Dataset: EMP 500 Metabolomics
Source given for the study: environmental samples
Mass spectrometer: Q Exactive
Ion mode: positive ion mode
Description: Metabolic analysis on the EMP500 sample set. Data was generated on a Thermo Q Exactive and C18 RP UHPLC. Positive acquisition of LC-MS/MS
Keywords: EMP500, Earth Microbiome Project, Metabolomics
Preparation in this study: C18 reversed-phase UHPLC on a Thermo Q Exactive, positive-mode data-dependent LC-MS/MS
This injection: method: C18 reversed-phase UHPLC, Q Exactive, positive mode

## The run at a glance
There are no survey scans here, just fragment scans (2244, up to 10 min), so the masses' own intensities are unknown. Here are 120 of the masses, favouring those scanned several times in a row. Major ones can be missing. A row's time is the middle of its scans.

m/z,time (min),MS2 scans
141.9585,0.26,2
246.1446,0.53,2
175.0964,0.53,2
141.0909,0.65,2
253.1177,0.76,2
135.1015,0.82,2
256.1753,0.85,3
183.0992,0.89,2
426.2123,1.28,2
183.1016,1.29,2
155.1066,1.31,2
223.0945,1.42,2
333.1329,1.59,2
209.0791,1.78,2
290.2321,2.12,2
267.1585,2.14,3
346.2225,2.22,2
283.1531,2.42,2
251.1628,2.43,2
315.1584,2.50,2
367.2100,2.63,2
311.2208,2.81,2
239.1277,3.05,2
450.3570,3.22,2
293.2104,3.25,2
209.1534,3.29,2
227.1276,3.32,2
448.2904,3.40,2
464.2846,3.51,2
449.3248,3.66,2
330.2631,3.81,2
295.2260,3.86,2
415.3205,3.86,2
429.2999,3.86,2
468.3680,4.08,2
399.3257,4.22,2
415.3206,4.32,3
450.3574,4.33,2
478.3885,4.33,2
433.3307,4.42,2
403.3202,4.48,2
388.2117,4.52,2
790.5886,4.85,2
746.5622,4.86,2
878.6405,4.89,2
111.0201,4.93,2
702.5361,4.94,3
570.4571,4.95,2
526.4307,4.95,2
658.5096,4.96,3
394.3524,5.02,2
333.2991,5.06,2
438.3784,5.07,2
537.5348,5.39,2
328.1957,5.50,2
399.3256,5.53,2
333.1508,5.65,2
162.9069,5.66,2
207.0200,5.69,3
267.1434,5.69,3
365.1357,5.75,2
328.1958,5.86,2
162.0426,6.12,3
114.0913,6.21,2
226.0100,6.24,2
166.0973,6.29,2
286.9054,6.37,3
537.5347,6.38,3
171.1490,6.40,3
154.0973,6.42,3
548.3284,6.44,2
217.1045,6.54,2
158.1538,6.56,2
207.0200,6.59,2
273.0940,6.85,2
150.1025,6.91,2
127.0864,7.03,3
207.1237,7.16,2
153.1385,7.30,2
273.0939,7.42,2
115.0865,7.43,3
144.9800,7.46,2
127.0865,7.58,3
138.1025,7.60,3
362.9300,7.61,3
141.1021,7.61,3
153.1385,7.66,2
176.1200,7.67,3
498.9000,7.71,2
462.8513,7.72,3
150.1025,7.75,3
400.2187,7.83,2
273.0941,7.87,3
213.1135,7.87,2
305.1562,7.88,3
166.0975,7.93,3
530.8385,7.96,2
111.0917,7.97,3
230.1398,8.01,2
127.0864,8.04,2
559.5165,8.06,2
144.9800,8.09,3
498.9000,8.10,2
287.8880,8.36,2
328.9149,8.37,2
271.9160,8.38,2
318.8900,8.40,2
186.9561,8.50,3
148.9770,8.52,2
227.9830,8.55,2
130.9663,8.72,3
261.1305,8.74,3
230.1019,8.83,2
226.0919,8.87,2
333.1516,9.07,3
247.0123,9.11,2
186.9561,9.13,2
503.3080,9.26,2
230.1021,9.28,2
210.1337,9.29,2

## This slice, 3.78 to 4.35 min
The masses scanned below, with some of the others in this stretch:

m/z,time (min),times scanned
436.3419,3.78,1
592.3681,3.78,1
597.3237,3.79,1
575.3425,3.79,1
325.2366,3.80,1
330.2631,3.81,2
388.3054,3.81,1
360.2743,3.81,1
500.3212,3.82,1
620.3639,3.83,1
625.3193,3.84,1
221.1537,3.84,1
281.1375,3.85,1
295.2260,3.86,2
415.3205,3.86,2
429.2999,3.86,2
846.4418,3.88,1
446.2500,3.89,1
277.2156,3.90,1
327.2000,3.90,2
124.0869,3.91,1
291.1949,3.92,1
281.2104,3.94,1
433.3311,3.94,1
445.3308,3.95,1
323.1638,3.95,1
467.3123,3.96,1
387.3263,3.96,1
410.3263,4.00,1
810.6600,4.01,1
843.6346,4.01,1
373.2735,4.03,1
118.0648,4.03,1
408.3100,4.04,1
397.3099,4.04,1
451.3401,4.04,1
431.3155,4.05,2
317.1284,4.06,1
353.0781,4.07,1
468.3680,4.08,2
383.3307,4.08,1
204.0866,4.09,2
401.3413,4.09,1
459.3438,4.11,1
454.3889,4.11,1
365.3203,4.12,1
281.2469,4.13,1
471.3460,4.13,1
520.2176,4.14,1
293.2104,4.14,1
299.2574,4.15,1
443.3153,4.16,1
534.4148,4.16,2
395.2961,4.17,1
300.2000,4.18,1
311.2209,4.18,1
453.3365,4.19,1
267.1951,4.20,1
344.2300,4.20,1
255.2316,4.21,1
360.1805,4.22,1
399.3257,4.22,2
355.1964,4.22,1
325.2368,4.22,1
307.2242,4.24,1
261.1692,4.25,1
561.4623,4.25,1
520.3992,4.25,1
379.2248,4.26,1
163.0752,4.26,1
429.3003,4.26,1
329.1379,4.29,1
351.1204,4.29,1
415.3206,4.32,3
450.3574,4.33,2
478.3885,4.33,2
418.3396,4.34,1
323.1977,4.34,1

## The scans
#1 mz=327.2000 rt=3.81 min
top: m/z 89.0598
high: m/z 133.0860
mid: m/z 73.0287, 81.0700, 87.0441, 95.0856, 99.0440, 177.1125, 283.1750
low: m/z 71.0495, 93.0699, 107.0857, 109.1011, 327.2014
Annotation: [M+H]+ of C14H30O8, probably heptaethylene glycol, OCCOCCOCCOCCOCCOCCOCCO. Confidence 0.71. Class: Organooxygen compounds.
Structure candidates for C14H30O8 [M+H]+, most likely first: heptaethylene glycol, OCCOCCOCCOCCOCCOCCOCCO, p=0.71; other, p=0.29
Peak assignments: 71.0495 C4H7O+; 73.0287 C3H5O2+; 81.0700 C6H9+; 87.0441 C4H7O2+; 89.0598 C4H9O2+ from *CCOCCO; 93.0699 C7H9+; 95.0856 C7H11+; 99.0440 C5H7O2+; 109.1011 C8H13+; 133.0860 C6H13O3+ from *CCOCCOCCO; 177.1125 C8H17O4+ from *CCOCCOCCOCCO; 283.1750 C12H27O7+ (C2H4O lost); 327.2014 C14H31O8+ precursor

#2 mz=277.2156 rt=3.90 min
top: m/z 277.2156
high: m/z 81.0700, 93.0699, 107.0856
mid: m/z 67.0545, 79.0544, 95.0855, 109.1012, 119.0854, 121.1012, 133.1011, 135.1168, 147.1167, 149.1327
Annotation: Composition C18H29O2+; not identified further. Confidence 1.00.
Peak assignments: 67.0545 C5H7+; 79.0544 C6H7+ (C12H22O2 lost); 81.0700 C6H9+ (C12H20O2 lost); 93.0699 C7H9+ (C11H20O2 lost); 95.0855 C7H11+ (C11H18O2 lost); 107.0856 C8H11+ (C10H18O2 lost); 109.1012 C8H13+ (C10H16O2 lost); 119.0854 C9H11+ (C9H18O2 lost); 121.1012 C9H13+ (C9H16O2 lost); 133.1011 C10H13+ (C8H16O2 lost); 135.1168 C10H15+ (C8H14O2 lost); 147.1167 C11H15+ (C7H14O2 lost); 149.1327 C11H17+ (C7H12O2 lost); 277.2156 C18H29O2+ precursor

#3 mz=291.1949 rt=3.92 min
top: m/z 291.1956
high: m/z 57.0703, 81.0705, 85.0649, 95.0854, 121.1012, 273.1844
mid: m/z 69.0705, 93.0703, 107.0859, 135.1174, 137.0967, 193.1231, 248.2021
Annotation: Composition C18H27O3+; not identified further. Confidence 0.99.
Peak assignments: 57.0703 C4H9+; 69.0705 C5H9+; 81.0705 C6H9+; 85.0649 C5H9O+; 93.0703 C7H9+ (C11H18O3 lost); 95.0854 C7H11+ (C11H16O3 lost); 107.0859 C8H11+ (C10H16O3 lost); 121.1012 C9H13+ (C9H14O3 lost); 135.1174 C10H15+ (C8H12O3 lost); 137.0967 C9H13O+ (C9H14O2 lost); 193.1231 C12H17O2+ (C6H10O lost); 273.1844 C18H25O2+ (H2O lost); 291.1956 C18H27O3+ precursor

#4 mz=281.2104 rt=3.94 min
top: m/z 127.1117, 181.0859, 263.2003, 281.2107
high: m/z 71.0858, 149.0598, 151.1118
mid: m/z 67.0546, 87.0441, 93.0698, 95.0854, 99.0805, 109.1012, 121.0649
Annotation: Composition C17H29O3+; not identified further. Confidence 1.00.
Peak assignments: 67.0546 C5H7+; 71.0858 C5H11+; 87.0441 C4H7O2+ (C13H22O lost); 93.0698 C7H9+ (C10H20O3 lost); 95.0854 C7H11+ (C10H18O3 lost); 99.0805 C6H11O+ (C11H18O2 lost); 109.1012 C8H13+ (C9H16O3 lost); 121.0649 C8H9O+ (C9H20O2 lost); 127.1117 C8H15O+ (C9H14O2 lost); 149.0598 C9H9O2+; 151.1118 C10H15O+ (C7H14O2 lost); 181.0859 C10H13O3+ (C7H16 lost); 263.2003 C17H27O2+ (H2O lost); 281.2107 C17H29O3+ precursor

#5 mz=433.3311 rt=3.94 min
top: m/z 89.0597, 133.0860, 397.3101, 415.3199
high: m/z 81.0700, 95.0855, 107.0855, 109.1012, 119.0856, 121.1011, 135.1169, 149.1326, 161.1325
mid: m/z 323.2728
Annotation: Composition C27H45O4+; not identified further. Confidence 0.99. Class: Steroids and steroid derivatives.
Peak assignments: 81.0700 C6H9+; 95.0855 C7H11+; 107.0855 C8H11+; 109.1012 C8H13+; 119.0856 C9H11+; 121.1011 C9H13+; 135.1169 C10H15+; 149.1326 C11H17+; 161.1325 C12H17+; 323.2728 C24H35+; 397.3101 C27H41O2+ (2 H2O lost); 415.3199 C27H43O3+ (H2O lost)

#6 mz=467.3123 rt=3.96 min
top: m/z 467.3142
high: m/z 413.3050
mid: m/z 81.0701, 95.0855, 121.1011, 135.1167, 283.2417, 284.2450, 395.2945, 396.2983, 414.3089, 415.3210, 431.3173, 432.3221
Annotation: Best ion formula, uncertain: C30H43O4+. A better scan would help confirm this. Confidence 0.69.
Peak assignments: 81.0701 C6H9+; 95.0855 C7H11+; 121.1011 C9H13+; 135.1167 C10H15+; 283.2417 C21H31+ (C9H12O4 lost); 395.2945 C27H39O2+ (C3H4O2 lost); 413.3050 C27H41O3+ (C3H2O lost); 467.3142 C30H43O4+ precursor

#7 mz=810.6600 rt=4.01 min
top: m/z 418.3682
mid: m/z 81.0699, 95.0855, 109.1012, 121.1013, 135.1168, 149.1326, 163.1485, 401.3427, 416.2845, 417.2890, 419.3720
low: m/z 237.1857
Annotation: Best ion formula, uncertain: C51H88NO6+. Confidence 0.74.
Peak assignments: 81.0699 C6H9+; 95.0855 C7H11+; 109.1012 C8H13+; 121.1013 C9H13+; 135.1168 C10H15+; 149.1326 C11H17+; 163.1485 C12H19+; 401.3427 C27H45O2+; 418.3682 C27H48NO2+

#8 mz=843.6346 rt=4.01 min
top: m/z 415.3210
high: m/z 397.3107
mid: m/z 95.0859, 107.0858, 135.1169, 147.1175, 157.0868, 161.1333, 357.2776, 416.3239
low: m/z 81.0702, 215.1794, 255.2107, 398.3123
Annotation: Low-mass fragments fit 161.1333 C12H17+, 157.0868 C8H13O3+, 147.1175 C11H15+, 135.1169 C10H15+, 107.0858 C8H11+, 95.0859 C7H11+. Formula: undetermined. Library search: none.

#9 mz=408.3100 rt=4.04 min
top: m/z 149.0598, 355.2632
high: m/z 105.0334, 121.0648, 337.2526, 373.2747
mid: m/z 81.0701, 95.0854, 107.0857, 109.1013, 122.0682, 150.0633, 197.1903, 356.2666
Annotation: Ion C24H42NO4+, likely [M+NH4]+ of C24H38O4; structure open. Confidence 0.96. Class: Steroids and steroid derivatives.
Structure candidates for C24H38O4 [M+NH4]+, most likely first: 3alpha,12beta-Dihydroxy-5beta-chol-9(11)-en-24-oic Acid, CC(CCC(=O)O)C1CCC2C3CCC4CC(O)CCC4(C)C3=CC(O)C12C, p=0.20; 7alpha-hydroxy-3-oxo-5beta-cholan-24-oate, CC(CCC(=O)O)C1CCC2C3C(O)CC4CC(=O)CCC4(C)C3CCC12C, p=0.18; CC(CCC(=O)O)C1CCC2C3CC(=O)C4CC(O)CCC4(C)C3CCC12C, p=0.07; other, p=0.55
Peak assignments: 81.0701 C6H9+; 95.0854 C7H11+; 105.0334 C7H5O+; 107.0857 C8H11+; 109.1013 C8H13+; 121.0648 C8H9O+; 149.0598 C9H9O2+; 197.1903 C13H25O+; 337.2526 C24H33O+; 355.2632 C24H35O2+ (2 H2O + NH3 lost); 373.2747 C24H37O3+ (H2O + NH3 lost)

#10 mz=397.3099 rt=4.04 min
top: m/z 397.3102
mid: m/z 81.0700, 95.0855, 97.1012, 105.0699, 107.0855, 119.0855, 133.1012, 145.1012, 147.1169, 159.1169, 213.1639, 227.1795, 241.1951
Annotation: Composition C27H41O2+; not identified further. Confidence 1.00. Class: Steroids and steroid derivatives.
Peak assignments: 81.0700 C6H9+; 95.0855 C7H11+; 97.1012 C7H13+; 105.0699 C8H9+; 107.0855 C8H11+; 119.0855 C9H11+; 133.1012 C10H13+; 145.1012 C11H13+; 147.1169 C11H15+; 159.1169 C12H15+; 213.1639 C16H21+ (C11H20O2 lost); 227.1795 C17H23+ (C10H18O2 lost); 241.1951 C18H25+ (C9H16O2 lost); 397.3102 C27H41O2+ precursor

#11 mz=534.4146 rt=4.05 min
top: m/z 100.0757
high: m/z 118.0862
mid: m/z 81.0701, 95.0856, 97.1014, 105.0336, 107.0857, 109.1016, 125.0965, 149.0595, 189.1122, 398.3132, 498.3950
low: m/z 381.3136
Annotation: Ion C32H56NO5+, likely [M+H]+ of C32H55NO5; structure open. Confidence 0.80. Class: Steroids and steroid derivatives.
Peak assignments: 81.0701 C6H9+; 95.0856 C7H11+; 97.1014 C7H13+; 100.0757 C5H10NO+; 105.0336 C7H5O+; 107.0857 C8H11+; 109.1016 C8H13+; 118.0862 C5H12NO2+; 125.0965 C8H13O+; 149.0595 C9H9O2+; 189.1122 C9H17O4+; 498.3950 C32H52NO3+ (2 H2O lost)

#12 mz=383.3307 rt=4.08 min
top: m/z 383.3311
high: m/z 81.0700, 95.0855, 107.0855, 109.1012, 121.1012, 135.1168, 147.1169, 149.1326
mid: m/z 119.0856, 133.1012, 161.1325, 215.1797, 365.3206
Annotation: Composition C27H43O+; not identified further. Confidence 1.00. Class: Steroids and steroid derivatives.
Peak assignments: 81.0700 C6H9+; 95.0855 C7H11+; 107.0855 C8H11+; 109.1012 C8H13+; 119.0856 C9H11+; 121.1012 C9H13+; 133.1012 C10H13+; 135.1168 C10H15+; 147.1169 C11H15+; 149.1326 C11H17+; 161.1325 C12H17+; 215.1797 C16H23+ (C11H20O lost); 365.3206 C27H41+ (H2O lost); 383.3311 C27H43O+ precursor

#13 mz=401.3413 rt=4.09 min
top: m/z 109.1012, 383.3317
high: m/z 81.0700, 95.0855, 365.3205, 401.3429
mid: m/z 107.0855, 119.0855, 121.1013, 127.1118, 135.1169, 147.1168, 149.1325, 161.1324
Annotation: Composition C27H45O2+; not identified further. Confidence 0.99. Class: Steroids and steroid derivatives.
Structure candidates, most likely first: 25-epoxycholesterol, CC(CCC1OC1(C)C)C1CCC2C3CC=C4CC(O)CCC4(C)C3CCC12C as [M+H]+, p=0.07; CC(CCC(O)C(C)(C)O)C1CCC2C3CCC4CC(O)CCC4(C)C3CC(O)C12C as [M+H-2H2O]+ (in silico), p=0.06; other, p=0.87
Peak assignments: 81.0700 C6H9+; 95.0855 C7H11+; 107.0855 C8H11+; 109.1012 C8H13+; 119.0855 C9H11+; 121.1013 C9H13+; 127.1118 C8H15O+; 135.1169 C10H15+; 147.1168 C11H15+; 149.1325 C11H17+; 161.1324 C12H17+; 365.3205 C27H41+ (2 H2O lost); 383.3317 C27H43O+ (H2O lost); 401.3429 C27H45O2+ precursor

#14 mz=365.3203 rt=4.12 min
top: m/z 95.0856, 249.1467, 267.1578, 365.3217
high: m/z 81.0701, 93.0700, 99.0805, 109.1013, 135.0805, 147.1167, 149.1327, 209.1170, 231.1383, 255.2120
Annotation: Best ion formula, uncertain: C27H41+. This ion alone may not settle the call. Confidence 0.65.
Peak assignments: 81.0701 C6H9+; 93.0700 C7H9+; 95.0856 C7H11+; 109.1013 C8H13+; 147.1167 C11H15+; 149.1327 C11H17+; 255.2120 C19H27+ (C8H14 lost); 365.3217 C27H41+ precursor

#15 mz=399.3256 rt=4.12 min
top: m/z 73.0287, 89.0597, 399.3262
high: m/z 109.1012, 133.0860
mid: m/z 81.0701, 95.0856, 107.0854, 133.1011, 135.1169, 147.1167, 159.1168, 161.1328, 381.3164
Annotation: Composition C27H43O2+; not identified further. Confidence 1.00. Class: Steroids and steroid derivatives.
Peak assignments: 73.0287 C3H5O2+; 81.0701 C6H9+; 95.0856 C7H11+; 107.0854 C8H11+; 109.1012 C8H13+; 133.1011 C10H13+; 135.1169 C10H15+; 147.1167 C11H15+; 159.1168 C12H15+; 161.1328 C12H17+; 381.3164 C27H41O+ (H2O lost); 399.3262 C27H43O2+ precursor

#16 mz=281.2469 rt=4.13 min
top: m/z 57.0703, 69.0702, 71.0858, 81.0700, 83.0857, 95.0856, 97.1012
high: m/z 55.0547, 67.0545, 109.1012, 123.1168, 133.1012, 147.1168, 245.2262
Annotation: Composition C18H33O2+; not identified further. Confidence 1.00. Class: Fatty Acyls.
Peak assignments: 55.0547 C4H7+; 57.0703 C4H9+; 67.0545 C5H7+; 69.0702 C5H9+; 71.0858 C5H11+; 81.0700 C6H9+; 83.0857 C6H11+ (C12H22O2 lost); 95.0856 C7H11+ (C11H22O2 lost); 97.1012 C7H13+ (C11H20O2 lost); 109.1012 C8H13+ (C10H20O2 lost); 123.1168 C9H15+ (C9H18O2 lost); 133.1012 C10H13+; 147.1168 C11H15+; 245.2262 C18H29+ (2 H2O lost)

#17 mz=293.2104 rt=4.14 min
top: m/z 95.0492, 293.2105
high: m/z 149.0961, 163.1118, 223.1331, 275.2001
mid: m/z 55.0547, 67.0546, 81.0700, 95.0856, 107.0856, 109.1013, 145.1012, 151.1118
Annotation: Composition C18H29O3+; not identified further. Confidence 1.00.
Peak assignments: 55.0547 C4H7+; 67.0546 C5H7+; 81.0700 C6H9+; 95.0492 C6H7O+ (C12H22O2 lost); 95.0856 C7H11+ (C11H18O3 lost); 107.0856 C8H11+ (C10H18O3 lost); 109.1013 C8H13+ (C10H16O3 lost); 145.1012 C11H13+ (C7H16O3 lost); 149.0961 C10H13O+ (C8H16O2 lost); 151.1118 C10H15O+ (C8H14O2 lost); 163.1118 C11H15O+ (C7H14O2 lost); 223.1331 C13H19O3+ (C5H10 lost); 275.2001 C18H27O2+ (H2O lost); 293.2105 C18H29O3+ precursor

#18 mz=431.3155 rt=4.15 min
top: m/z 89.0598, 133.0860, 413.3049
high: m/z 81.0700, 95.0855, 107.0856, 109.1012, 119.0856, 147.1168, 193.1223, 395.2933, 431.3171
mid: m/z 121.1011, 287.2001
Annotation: Composition C27H43O4+; not identified further. Confidence 1.00.
Peak assignments: 81.0700 C6H9+; 95.0855 C7H11+; 107.0856 C8H11+; 109.1012 C8H13+; 119.0856 C9H11+; 121.1011 C9H13+; 147.1168 C11H15+; 193.1223 C12H17O2+; 287.2001 C19H27O2+ (C8H16O2 lost); 395.2933 C27H39O2+ (2 H2O lost); 413.3049 C27H41O3+ (H2O lost); 431.3171 C27H43O4+ precursor

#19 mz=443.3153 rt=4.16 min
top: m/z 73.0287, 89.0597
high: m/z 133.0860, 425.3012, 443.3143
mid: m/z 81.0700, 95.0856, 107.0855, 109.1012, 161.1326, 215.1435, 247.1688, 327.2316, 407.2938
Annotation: Composition C28H43O4+; not identified further. Confidence 0.95.
Peak assignments: 73.0287 C3H5O2+; 81.0700 C6H9+; 95.0856 C7H11+; 107.0855 C8H11+; 109.1012 C8H13+; 161.1326 C12H17+; 215.1435 C15H19O+; 247.1688 C16H23O2+ (C12H20O2 lost); 327.2316 C22H31O2+ (C6H12O2 lost); 407.2938 C28H39O2+ (2 H2O lost); 443.3143 C28H43O4+ precursor

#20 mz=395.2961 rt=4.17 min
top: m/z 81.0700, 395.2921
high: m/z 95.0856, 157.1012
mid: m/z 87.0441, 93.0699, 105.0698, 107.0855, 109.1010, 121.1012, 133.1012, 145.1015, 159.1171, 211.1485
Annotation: Composition C27H39O2+; not identified further. Confidence 1.00. Class: Steroids and steroid derivatives.
Peak assignments: 81.0700 C6H9+; 87.0441 C4H7O2+; 93.0699 C7H9+; 95.0856 C7H11+; 105.0698 C8H9+; 107.0855 C8H11+; 109.1010 C8H13+; 121.1012 C9H13+; 133.1012 C10H13+; 145.1015 C11H13+; 157.1012 C12H13+; 159.1171 C12H15+; 211.1485 C16H19+ (C11H20O2 lost); 395.2921 C27H39O2+ precursor

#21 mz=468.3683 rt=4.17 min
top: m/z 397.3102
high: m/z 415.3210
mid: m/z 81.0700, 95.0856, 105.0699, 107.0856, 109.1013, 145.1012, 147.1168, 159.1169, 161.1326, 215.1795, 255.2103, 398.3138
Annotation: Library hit: trihydroxycholestanoic acid; C27H46O5; [M+NH4]+; CC12CCC(O)CC1CC(O)C1C2CC(O)C2(C)C(C(C)CCCC(C)C(=O)O)CCC12. Class: Steroids and steroid derivatives.
Peak assignments: 81.0700 C6H9+; 95.0856 C7H11+; 105.0699 C8H9+; 107.0856 C8H11+; 109.1013 C8H13+; 145.1012 C11H13+; 147.1168 C11H15+; 159.1169 C12H15+; 161.1326 C12H17+; 215.1795 C16H23+; 255.2103 C19H27+; 397.3102 C27H41O2+; 415.3210 C27H43O3+ (2 H2O + NH3 lost)

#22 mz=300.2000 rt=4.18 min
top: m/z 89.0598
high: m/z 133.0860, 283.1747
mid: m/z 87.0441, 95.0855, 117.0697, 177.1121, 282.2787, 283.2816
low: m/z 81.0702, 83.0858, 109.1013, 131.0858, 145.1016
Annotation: Best structure, with high confidence: Hexaethylene glycol, OCCOCCOCCOCCOCCOCCO (C12H26O7, [M+NH4]+). Confidence 0.90. Class: Organooxygen compounds.
Structure candidates for C12H26O7 [M+NH4]+, most likely first: Hexaethylene glycol, OCCOCCOCCOCCOCCOCCO, p=0.90; other, p=0.10
Peak assignments: 81.0702 C6H9+; 87.0441 C4H7O2+; 89.0598 C4H9O2+ from *CCOCCO; 95.0855 C7H11+; 109.1013 C8H13+; 117.0697 C9H9+; 131.0858 C10H11+; 133.0860 C6H13O3+ from *CCOCCOCCO; 283.1747 C12H27O7+ (NH3 lost)

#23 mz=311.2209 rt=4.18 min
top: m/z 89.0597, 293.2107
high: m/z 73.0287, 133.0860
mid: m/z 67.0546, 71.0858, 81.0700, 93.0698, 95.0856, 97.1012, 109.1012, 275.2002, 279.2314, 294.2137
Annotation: Composition C18H31O4+; not identified further. Confidence 0.99.
Peak assignments: 67.0546 C5H7+; 71.0858 C5H11+; 73.0287 C3H5O2+; 81.0700 C6H9+; 93.0698 C7H9+; 95.0856 C7H11+; 97.1012 C7H13+; 109.1012 C8H13+; 275.2002 C18H27O2+ (2 H2O lost); 293.2107 C18H29O3+ (H2O lost)

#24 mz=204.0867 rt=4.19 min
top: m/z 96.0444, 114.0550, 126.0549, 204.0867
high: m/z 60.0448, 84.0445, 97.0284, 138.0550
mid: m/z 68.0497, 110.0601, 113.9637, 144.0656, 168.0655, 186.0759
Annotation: Composition C8H14NO5+; not identified further. Confidence 1.00. Class: Organooxygen compounds.
Peak assignments: 60.0448 C2H6NO+ (C6H8O4 lost); 68.0497 C4H6N+ (C4H8O5 lost); 84.0445 C4H6NO+ (C4H8O4 lost); 96.0444 C5H6NO+ (C3H8O4 lost); 97.0284 C5H5O2+ (C3H9NO3 lost); 110.0601 C6H8NO+ (C2H6O4 lost); 114.0550 C5H8NO2+ (C3H6O3 lost); 126.0549 C6H8NO2+ (C2H6O3 lost); 138.0550 C7H8NO2+; 144.0656 C6H10NO3+ (C2H4O2 lost); 168.0655 C8H10NO3+ (2 H2O lost); 186.0759 C8H12NO4+ (H2O lost); 204.0867 C8H14NO5+ precursor

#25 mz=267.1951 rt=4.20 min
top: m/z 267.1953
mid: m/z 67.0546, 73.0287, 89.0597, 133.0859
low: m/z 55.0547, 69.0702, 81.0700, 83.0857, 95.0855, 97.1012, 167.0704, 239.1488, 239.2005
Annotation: Composition C16H27O3+; not identified further. Confidence 0.99.
Peak assignments: 55.0547 C4H7+; 67.0546 C5H7+; 69.0702 C5H9+ (C11H18O3 lost); 73.0287 C3H5O2+ (C13H22O lost); 81.0700 C6H9+ (C10H18O3 lost); 83.0857 C6H11+ (C10H16O3 lost); 95.0855 C7H11+ (C9H16O3 lost); 97.1012 C7H13+ (C9H14O3 lost); 167.0704 C9H11O3+ (C7H16 lost); 239.2005 C15H27O2+ (CO lost); 267.1953 C16H27O3+ precursor

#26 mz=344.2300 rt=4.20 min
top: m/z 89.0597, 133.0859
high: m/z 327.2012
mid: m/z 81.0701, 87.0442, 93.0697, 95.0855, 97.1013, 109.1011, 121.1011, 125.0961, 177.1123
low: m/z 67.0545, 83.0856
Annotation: Best structure, with high confidence: heptaethylene glycol, OCCOCCOCCOCCOCCOCCOCCO (C14H30O8, [M+NH4]+). Confidence 0.91. Class: Organooxygen compounds.
Structure candidates for C14H30O8 [M+NH4]+, most likely first: heptaethylene glycol, OCCOCCOCCOCCOCCOCCOCCO, p=0.91; other, p=0.09
Peak assignments: 67.0545 C5H7+; 81.0701 C6H9+; 83.0856 C6H11+; 87.0442 C4H7O2+; 89.0597 C4H9O2+ from *CCOCCO; 93.0697 C7H9+; 95.0855 C7H11+; 97.1013 C7H13+; 109.1011 C8H13+; 121.1011 C9H13+; 125.0961 C8H13O+; 133.0859 C6H13O3+ from *CCOCCOCCO; 177.1123 C8H17O4+ from *CCOCCOCCOCCO; 327.2012 C14H31O8+ (NH3 lost)

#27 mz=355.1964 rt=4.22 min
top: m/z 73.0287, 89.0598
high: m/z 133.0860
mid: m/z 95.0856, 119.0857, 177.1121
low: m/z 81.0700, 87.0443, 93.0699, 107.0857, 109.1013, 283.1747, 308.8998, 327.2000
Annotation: Ion C15H31O9+, likely [M+H]+ of C15H30O9; structure open. Confidence 0.97. Class: Carboxylic acids and derivatives.
Structure candidates for C15H30O9 [M+H]+, most likely first: O=COCCOCCOCCOCCOCCOCCOCCO (in silico), p=0.22; other, p=0.78
Peak assignments: 73.0287 C3H5O2+; 87.0443 C4H7O2+; 89.0598 C4H9O2+; 93.0699 C7H9+; 95.0856 C7H11+; 119.0857 C9H11+; 133.0860 C6H13O3+; 177.1121 C8H17O4+ (C7H14O5 lost)

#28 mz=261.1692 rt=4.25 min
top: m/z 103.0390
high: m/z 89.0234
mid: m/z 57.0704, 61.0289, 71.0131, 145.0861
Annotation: Ion C13H25O5+, likely [M+H]+ of C13H24O5; structure open. Confidence 0.83.
Peak assignments: 57.0704 C4H9+; 61.0289 C2H5O2+; 71.0131 C3H3O2+ (C10H22O3 lost); 89.0234 C3H5O3+ (C10H20O2 lost); 103.0390 C4H7O3+ (C9H18O2 lost); 145.0861 C7H13O3+ (C6H12O2 lost)

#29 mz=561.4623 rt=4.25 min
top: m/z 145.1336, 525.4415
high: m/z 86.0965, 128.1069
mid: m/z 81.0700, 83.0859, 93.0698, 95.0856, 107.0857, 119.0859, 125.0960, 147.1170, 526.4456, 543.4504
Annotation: Ion C34H61N2O4+, likely [M+H]+ of C34H60N2O4; structure open. Confidence 0.93. Class: Steroids and steroid derivatives.
Structure candidates for C34H60N2O4 [M+H]+, most likely first: CC(=O)NCCCCCNC(=O)C(C)CCCC(C)C1CCC2C3CCC4CC(O)CCC4(C)C3CC(O)C12C (in silico), p=0.10; other, p=0.90
Peak assignments: 81.0700 C6H9+; 83.0859 C6H11+; 86.0965 C5H12N+; 93.0698 C7H9+; 95.0856 C7H11+; 107.0857 C8H11+; 119.0859 C9H11+; 125.0960 C8H13O+; 128.1069 C7H14NO+; 145.1336 C7H17N2O+; 147.1170 C11H15+; 525.4415 C34H57N2O2+ (2 H2O lost); 543.4504 C34H59N2O3+ (H2O lost)

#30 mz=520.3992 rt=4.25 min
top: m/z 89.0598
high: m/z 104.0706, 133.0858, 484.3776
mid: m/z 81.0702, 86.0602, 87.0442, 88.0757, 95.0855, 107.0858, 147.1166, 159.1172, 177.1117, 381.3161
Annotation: Best ion formula, uncertain: C31H54NO5+. Confidence 0.80.
Peak assignments: 81.0702 C6H9+; 86.0602 C4H8NO+; 87.0442 C4H7O2+; 88.0757 C4H10NO+; 95.0855 C7H11+; 104.0706 C4H10NO2+; 107.0858 C8H11+; 147.1166 C11H15+; 159.1172 C12H15+; 484.3776 C31H50NO3+ (2 H2O lost)

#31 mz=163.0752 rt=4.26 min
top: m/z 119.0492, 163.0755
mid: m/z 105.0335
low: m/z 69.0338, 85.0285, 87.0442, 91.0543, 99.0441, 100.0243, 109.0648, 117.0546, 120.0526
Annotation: Composition C10H11O2+; not identified further. Confidence 1.00.
Peak assignments: 69.0338 C4H5O+ (C6H6O lost); 87.0442 C4H7O2+ (C6H4 lost); 99.0441 C5H7O2+ (C5H4 lost); 105.0335 C7H5O+ (C3H6O lost); 119.0492 C8H7O+ (C2H4O lost); 163.0755 C10H11O2+ precursor

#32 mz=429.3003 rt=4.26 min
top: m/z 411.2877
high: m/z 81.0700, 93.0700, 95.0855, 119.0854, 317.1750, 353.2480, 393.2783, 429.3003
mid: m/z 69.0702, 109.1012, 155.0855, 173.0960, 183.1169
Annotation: Composition C27H41O4+; not identified further. Confidence 1.00. Class: Steroids and steroid derivatives.
Peak assignments: 69.0702 C5H9+; 81.0700 C6H9+; 93.0700 C7H9+; 95.0855 C7H11+; 109.1012 C8H13+; 119.0854 C9H11+; 155.0855 C12H11+; 173.0960 C12H13O+; 183.1169 C14H15+; 317.1750 C19H25O4+ (C8H16 lost); 353.2480 C24H33O2+ (C3H8O2 lost); 393.2783 C27H37O2+ (2 H2O lost); 411.2877 C27H39O3+ (H2O lost); 429.3003 C27H41O4+ precursor

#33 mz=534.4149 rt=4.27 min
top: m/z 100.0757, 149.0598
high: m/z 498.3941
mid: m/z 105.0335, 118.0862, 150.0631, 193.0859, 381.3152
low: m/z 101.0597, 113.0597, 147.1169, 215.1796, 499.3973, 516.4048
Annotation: Best ion formula, uncertain: C32H56NO5+. Confidence 0.76.
Structure candidates for C32H55NO5 [M+H]+, most likely first: CCC1C(O)C2C3CCC(C(C)CC(C)C(=O)NC(C(=O)O)C(C)C)C3(C)CCC2C2(C)CCC(O)CC12 (in silico), p=0.07; CC(CCCC(C)C1CCC2C3C(O)CC4CC(O)CCC4(C)C3CCC12C)C(=O)NC(C(=O)O)C(C)C (in silico), p=0.04; other, p=0.89
Peak assignments: 100.0757 C5H10NO+; 101.0597 C5H9O2+; 105.0335 C7H5O+; 113.0597 C6H9O2+; 118.0862 C5H12NO2+; 149.0598 C9H9O2+; 193.0859 C11H13O3+; 215.1796 C16H23+; 498.3941 C32H52NO3+ (2 H2O lost); 516.4048 C32H54NO4+ (H2O lost)

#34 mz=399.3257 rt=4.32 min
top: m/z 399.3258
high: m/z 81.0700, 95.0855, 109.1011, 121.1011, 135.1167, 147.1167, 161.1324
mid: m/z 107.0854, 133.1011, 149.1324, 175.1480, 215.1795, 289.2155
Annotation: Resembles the [M+H-2H2O]+ spectrum of ChenoDeoxyCholic acid (CC(CCC(=O)O)C1CCC2C3C(O)CC4CC(O)CCC4(C)C3CCC12C, m/z 357.2788); the precursor differs by +C3H6. 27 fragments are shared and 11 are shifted. That gives C27H43O2+. The formula is firmer than the structure.
Peak assignments: 81.0700 C6H9+; 95.0855 C7H11+; 107.0854 C8H11+; 109.1011 C8H13+; 121.1011 C9H13+; 133.1011 C10H13+; 135.1167 C10H15+; 147.1167 C11H15+; 149.1324 C11H17+; 161.1324 C12H17+; 175.1480 C13H19+; 215.1795 C16H23+ (C11H20O2 lost); 289.2155 C19H29O2+ (C8H14 lost); 399.3258 C27H43O2+ precursor

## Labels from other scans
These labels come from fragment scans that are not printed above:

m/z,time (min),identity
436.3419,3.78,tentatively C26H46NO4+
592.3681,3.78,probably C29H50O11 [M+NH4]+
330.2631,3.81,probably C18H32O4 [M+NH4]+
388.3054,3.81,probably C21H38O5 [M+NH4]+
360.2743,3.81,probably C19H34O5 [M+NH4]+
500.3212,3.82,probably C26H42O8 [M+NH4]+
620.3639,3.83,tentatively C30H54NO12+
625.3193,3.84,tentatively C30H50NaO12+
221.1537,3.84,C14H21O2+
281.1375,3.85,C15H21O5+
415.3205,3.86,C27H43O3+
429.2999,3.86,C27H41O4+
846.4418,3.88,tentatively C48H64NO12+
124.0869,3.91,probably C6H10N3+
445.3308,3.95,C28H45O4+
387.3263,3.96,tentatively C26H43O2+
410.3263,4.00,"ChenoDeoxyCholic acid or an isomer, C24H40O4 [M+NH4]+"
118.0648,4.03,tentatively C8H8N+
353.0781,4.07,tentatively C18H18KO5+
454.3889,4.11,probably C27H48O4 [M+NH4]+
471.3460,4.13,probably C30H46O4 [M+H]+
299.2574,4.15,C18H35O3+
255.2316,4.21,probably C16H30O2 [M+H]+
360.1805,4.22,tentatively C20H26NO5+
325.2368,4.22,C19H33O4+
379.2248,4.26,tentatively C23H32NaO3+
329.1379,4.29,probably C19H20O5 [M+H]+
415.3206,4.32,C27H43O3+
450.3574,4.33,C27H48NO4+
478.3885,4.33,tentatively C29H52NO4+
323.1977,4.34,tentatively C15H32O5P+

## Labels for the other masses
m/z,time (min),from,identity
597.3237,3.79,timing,probably [M+Na]+ of the molecule that gives 592.3681 (C29H50O11)
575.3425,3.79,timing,probably [M+H]+ of the molecule that gives 592.3681 (C29H50O11)
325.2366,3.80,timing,probably [M+H-H2O]+ of the molecule that gives 360.2743 (C19H34O5)
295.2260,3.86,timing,probably [M+H-H2O]+ of the molecule that gives 330.2631 (C18H32O4)
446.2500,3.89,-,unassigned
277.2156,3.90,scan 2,C18H29O2+
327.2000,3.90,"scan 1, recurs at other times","likely heptaethylene glycol, C14H30O8 [M+H]+, usually a lab contaminant (perhaps background, or a peak's tail)"
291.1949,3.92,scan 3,C18H27O3+
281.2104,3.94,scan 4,C17H29O3+
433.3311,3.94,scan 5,C27H45O4+
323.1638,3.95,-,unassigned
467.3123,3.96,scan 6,tentatively C30H43O4+
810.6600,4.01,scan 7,tentatively C51H88NO6+
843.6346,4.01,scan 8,unassigned
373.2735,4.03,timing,probably [M+H-H2O]+ of the molecule that gives 408.3100 (C24H38O4)
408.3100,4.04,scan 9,probably C24H38O4 [M+NH4]+
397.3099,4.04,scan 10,C27H41O2+
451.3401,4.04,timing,probably [M+H]+ of the molecule that gives 468.3680 (putatively trihydroxycholestanoic acid)
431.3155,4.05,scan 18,C27H43O4+
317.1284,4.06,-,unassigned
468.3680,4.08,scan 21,"putatively trihydroxycholestanoic acid, C27H46O5 [M+NH4]+"
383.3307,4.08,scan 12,C27H43O+
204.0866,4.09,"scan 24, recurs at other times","C8H14NO5+ (perhaps background, or a peak's tail)"
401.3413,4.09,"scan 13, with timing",probably [M+H-2H2O]+ of the molecule that gives 454.3889 (C27H48O4)
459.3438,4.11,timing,probably [M+Na]+ of the molecule that gives 454.3889 (C27H48O4)
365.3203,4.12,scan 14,tentatively C27H41+
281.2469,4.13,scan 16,C18H33O2+
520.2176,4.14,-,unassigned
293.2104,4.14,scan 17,C18H29O3+
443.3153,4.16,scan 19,C28H43O4+
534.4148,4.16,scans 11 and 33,probably C32H55NO5 [M+H]+
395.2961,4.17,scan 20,C27H39O2+
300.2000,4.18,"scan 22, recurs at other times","Hexaethylene glycol, C12H26O7 [M+NH4]+, usually a lab contaminant (perhaps background, or a peak's tail)"
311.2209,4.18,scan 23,C18H31O4+
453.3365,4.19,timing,probably [M+H-H2O]+ of the molecule that gives 471.3460 (C30H46O4)
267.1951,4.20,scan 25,C16H27O3+
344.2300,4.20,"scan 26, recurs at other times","heptaethylene glycol, C14H30O8 [M+NH4]+, usually a lab contaminant (perhaps background, or a peak's tail)"
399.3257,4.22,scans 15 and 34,C27H43O2+
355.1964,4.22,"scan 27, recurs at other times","probably C15H30O9 [M+H]+ (perhaps background, or a peak's tail)"
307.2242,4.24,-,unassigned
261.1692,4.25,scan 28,probably C13H24O5 [M+H]+
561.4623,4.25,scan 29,probably C34H60N2O4 [M+H]+
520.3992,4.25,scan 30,tentatively C31H54NO5+
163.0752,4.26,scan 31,C10H11O2+
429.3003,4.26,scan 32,C27H41O4+
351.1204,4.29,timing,probably [M+Na]+ of the molecule that gives 329.1379 (C19H20O5)
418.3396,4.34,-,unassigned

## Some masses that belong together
- At 3.78 min, 3 masses probably come from one molecule, C29H50O11: 592.3681 [M+NH4]+, 575.3425 [M+H]+ and 597.3237 [M+Na]+.
- At 3.81 min, 2 masses probably come from one molecule, C18H32O4: 330.2631 [M+NH4]+ and 295.2260 [M+H-H2O]+.
- At 3.81 min, 2 masses probably come from one molecule, C19H34O5: 360.2743 [M+NH4]+ and 325.2366 [M+H-H2O]+.
- At 4.04 min, 2 masses probably come from one molecule, C24H38O4: 408.3100 [M+NH4]+ and 373.2735 [M+H-H2O]+.
- At 4.08 min, 2 masses probably come from one molecule, putatively trihydroxycholestanoic acid (C27H46O5): 468.3680 [M+NH4]+ and 451.3401 [M+H]+.
- At 4.11 min, 3 masses probably come from one molecule, C27H48O4: 454.3889 [M+NH4]+, 459.3438 [M+Na]+ and 401.3413 [M+H-2H2O]+.
- At 4.13 min, 2 masses probably come from one molecule, C30H46O4: 471.3460 [M+H]+ and 453.3365 [M+H-H2O]+.
- At 4.29 min, 2 masses probably come from one molecule, C19H20O5: 329.1379 [M+H]+ and 351.1204 [M+Na]+.